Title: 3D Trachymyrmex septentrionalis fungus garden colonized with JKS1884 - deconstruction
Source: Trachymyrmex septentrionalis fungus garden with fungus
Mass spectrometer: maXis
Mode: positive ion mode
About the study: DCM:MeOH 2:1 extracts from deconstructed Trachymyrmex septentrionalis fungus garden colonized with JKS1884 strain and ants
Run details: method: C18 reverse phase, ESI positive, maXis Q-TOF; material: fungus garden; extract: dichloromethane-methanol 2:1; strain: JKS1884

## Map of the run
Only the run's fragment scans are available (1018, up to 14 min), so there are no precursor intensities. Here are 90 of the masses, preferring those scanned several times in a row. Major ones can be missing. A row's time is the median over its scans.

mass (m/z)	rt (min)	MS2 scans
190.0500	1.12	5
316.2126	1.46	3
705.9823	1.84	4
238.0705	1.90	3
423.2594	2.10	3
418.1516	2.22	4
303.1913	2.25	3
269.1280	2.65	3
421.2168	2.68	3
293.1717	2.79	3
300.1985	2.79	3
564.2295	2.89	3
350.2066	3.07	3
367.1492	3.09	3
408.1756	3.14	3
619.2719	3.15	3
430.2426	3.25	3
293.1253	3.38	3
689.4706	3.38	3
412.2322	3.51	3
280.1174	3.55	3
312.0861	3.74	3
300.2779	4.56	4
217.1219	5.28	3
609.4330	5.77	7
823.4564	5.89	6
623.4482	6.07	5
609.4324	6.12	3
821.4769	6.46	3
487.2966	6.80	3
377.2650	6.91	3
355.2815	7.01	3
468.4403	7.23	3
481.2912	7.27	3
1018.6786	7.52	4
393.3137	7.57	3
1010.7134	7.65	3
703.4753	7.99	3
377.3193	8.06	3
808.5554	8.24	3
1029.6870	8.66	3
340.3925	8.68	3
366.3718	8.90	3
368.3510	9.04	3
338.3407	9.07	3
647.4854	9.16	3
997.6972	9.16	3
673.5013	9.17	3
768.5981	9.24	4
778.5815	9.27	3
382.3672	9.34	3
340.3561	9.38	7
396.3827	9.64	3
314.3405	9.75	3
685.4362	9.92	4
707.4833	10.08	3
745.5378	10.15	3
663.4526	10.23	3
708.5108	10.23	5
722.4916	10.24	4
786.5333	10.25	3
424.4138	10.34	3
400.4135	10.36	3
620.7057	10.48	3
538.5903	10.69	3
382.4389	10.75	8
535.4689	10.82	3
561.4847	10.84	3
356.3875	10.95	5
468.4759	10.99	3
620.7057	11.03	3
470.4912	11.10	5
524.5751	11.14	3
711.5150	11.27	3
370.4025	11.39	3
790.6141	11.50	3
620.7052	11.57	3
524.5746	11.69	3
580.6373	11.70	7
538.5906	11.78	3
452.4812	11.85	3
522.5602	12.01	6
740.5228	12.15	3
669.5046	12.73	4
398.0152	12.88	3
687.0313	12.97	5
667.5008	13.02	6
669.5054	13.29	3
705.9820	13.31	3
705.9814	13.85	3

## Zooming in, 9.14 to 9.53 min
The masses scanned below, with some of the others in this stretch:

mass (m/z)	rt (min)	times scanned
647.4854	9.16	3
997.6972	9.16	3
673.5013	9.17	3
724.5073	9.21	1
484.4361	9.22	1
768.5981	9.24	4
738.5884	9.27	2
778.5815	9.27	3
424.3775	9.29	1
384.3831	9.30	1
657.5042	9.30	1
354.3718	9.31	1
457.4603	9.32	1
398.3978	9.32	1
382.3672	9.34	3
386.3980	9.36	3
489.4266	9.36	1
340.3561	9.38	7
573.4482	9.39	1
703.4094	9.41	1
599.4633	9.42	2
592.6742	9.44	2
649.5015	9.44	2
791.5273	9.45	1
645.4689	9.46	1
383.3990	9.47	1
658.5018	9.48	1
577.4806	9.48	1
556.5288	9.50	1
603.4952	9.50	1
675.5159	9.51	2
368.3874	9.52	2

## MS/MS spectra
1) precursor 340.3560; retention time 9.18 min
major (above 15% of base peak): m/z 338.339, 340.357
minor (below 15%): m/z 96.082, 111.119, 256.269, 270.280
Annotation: Tentative composition C22H46NO+. This scan alone may not settle the call.

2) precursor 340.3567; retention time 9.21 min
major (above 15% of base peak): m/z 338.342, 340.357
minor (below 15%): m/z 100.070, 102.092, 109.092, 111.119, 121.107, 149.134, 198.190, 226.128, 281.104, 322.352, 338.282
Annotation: Tentative composition C22H46NO+. This scan alone may not settle the call.

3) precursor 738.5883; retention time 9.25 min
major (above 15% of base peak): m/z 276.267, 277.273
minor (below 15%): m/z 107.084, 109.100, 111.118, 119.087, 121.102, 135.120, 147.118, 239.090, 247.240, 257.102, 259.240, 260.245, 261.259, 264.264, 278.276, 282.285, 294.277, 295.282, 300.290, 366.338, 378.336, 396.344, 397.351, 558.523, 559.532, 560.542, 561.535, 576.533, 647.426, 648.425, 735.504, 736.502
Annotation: The ion is C43H80NO8+. This scan alone may not settle the call.

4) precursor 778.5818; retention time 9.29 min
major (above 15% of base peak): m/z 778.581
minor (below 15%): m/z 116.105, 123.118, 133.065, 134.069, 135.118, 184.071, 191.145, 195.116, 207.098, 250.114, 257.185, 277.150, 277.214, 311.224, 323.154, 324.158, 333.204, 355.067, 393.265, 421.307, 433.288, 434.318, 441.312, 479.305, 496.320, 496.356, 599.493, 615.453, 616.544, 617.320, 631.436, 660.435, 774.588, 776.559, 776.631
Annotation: Low-mass fragments fit 135.118 C10H15+, 123.118 C9H15+.

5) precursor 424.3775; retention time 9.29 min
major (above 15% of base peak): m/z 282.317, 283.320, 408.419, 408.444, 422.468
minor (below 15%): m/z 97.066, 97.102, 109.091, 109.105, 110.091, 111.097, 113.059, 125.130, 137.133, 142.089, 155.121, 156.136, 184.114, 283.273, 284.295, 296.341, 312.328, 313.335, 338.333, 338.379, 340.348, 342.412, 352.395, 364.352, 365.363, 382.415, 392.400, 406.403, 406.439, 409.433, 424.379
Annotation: Tentative composition C26H50NO3+.

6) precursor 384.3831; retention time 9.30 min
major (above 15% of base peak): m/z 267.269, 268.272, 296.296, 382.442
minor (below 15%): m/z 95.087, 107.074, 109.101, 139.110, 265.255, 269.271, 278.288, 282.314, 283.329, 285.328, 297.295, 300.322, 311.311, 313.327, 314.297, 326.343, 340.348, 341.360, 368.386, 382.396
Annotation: Tentative composition C24H50NO2+. This scan alone may not settle the call. Confidence 0.85.
Peaks: 326.343: C21H44NO+ loss of C3H6O; 296.296: C19H38NO+ loss of C5H12O; 282.314: C19H40N+ loss of C5H10O2; 267.269: C18H35O+ loss of C6H15NO; 109.101: C8H13+

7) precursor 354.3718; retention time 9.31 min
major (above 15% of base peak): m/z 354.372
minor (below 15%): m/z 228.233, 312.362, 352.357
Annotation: Ion C23H48NO+, likely [M+H]+ of C23H47NO; structure open. Confidence 0.79.
Peaks: 354.372: C23H48NO+ (precursor); 312.362: C21H46N+ loss of C2H2O; 228.233: C14H30NO+ loss of C9H18

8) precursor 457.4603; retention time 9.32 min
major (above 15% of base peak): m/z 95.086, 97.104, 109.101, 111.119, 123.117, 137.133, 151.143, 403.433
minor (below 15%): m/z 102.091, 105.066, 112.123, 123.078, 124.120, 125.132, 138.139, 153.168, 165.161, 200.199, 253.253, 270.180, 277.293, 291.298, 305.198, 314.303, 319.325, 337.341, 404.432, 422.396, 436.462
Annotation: Ion C29H61O3+, likely [M+H]+ of C29H60O3; structure open. Confidence 0.88. Likely class: Fatty Acyls.
Peaks: 403.433: C29H55+ loss of 3 H2O; 137.133: C10H17+; 123.117: C9H15+; 109.101: C8H13+; 95.086: C7H11+

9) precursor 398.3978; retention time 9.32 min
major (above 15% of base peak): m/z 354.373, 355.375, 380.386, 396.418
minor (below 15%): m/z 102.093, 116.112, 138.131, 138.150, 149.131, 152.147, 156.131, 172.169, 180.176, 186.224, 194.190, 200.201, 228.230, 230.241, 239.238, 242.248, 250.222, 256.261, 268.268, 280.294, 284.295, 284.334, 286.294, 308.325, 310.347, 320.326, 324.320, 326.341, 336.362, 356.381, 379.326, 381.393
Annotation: Tentative composition C25H52NO2+. Much of the strong signal is not assigned to this ion.

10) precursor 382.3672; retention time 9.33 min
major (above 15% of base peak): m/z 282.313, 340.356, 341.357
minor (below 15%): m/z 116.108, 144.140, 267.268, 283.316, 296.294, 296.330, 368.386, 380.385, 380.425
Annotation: The ion is C24H48NO2+. This scan alone may not settle the call. Confidence 0.97.
Peaks: 340.356: C22H46NO+ loss of C2H2O; 267.268: C18H35O+ loss of C6H13NO

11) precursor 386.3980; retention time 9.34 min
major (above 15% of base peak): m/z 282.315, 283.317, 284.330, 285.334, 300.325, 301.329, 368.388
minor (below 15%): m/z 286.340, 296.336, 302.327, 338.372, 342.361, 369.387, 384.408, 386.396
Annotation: Ion C24H52NO2+, likely [M+H]+ of C24H51NO2; structure open. Confidence 0.72.
Peaks: 386.396: C24H52NO2+ (precursor); 368.388: C24H50NO+ loss of H2O; 300.325: C19H42NO+ loss of C5H10O; 284.330: C19H42N+ loss of C5H10O2; 282.315: C19H40N+ loss of C5H12O2

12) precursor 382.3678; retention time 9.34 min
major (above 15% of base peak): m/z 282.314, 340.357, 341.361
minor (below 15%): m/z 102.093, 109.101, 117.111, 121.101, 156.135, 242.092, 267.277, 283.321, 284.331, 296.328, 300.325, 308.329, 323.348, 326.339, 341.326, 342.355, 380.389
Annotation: The ion is C24H48NO2+. This scan alone may not settle the call. Confidence 0.97.
Peaks: 340.357: C22H46NO+ loss of C2H2O; 284.331: C19H42N+ loss of C5H6O2

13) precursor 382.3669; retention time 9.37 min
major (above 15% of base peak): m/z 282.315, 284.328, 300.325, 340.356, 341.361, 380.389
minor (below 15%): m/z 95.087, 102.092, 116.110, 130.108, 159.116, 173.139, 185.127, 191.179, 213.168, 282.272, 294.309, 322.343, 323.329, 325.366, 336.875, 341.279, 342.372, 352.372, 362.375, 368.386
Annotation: The ion is C24H48NO2+. This scan alone may not settle the call.

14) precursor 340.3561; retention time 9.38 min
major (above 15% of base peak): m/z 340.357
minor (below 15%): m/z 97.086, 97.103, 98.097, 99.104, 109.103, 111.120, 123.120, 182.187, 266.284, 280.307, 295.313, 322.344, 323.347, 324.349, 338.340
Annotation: The ion is C22H46NO+. This scan alone may not settle the call.

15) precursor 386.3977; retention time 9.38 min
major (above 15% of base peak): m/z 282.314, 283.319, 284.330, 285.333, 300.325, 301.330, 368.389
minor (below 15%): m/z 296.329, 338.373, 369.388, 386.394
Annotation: Ion C24H52NO2+, likely [M+H]+ of C24H51NO2; structure open. Confidence 0.72.
Peaks: 368.389: C24H50NO+ loss of H2O; 300.325: C19H42NO+ loss of C5H10O; 284.330: C19H42N+ loss of C5H10O2

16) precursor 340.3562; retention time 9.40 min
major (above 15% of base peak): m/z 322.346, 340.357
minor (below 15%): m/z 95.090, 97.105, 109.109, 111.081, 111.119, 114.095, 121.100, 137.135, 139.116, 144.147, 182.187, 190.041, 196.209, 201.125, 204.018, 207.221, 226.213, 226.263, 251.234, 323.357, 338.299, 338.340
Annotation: Tentative composition C22H46NO+. Confidence 0.89.
Peaks: 340.357: C22H46NO+ (precursor); 322.346: C22H44N+ loss of H2O; 111.081: C7H11O+

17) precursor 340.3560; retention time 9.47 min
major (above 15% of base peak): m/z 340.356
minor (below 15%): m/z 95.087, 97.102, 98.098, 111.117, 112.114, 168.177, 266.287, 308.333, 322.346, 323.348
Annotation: Candidate ion formulas, none certain: C22H46NO+, score 0.91. Top candidate: [M+H]+ of C22H45NO. If C22H46NO+: fragments: 322.346 C22H44N+, 308.333 C21H42N+, 111.117 C8H15+, 97.102 C7H13+. Losses from the precursor: H2O to 322.346.

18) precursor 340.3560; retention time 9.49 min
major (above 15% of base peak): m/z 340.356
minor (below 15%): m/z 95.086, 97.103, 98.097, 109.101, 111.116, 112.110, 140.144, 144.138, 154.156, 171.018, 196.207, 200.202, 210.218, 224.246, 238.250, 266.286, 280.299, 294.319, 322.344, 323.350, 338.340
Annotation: Ion C22H46NO+, likely [M+H]+ of C22H45NO; structure open.

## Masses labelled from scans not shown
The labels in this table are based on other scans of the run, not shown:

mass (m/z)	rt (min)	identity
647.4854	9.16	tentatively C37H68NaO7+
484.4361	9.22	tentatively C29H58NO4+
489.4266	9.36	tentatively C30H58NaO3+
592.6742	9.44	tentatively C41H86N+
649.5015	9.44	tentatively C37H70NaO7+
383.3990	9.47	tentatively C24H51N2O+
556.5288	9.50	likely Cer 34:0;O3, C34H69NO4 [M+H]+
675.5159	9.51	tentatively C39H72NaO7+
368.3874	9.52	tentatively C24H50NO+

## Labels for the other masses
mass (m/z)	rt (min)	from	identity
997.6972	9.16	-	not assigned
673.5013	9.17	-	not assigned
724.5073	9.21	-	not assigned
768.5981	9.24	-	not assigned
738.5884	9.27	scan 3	probably C43H80NO8+
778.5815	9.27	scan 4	not assigned
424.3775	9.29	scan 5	tentatively C26H50NO3+
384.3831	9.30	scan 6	tentatively C24H50NO2+
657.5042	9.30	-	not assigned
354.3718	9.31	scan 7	probably C23H47NO [M+H]+
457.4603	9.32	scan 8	probably C29H60O3 [M+H]+
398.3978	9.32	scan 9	tentatively C25H52NO2+ (the spectrum may be mixed)
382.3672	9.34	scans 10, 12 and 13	probably C24H48NO2+
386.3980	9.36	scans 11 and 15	probably C24H51NO2 [M+H]+
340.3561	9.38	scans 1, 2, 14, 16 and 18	probably C22H45NO [M+H]+
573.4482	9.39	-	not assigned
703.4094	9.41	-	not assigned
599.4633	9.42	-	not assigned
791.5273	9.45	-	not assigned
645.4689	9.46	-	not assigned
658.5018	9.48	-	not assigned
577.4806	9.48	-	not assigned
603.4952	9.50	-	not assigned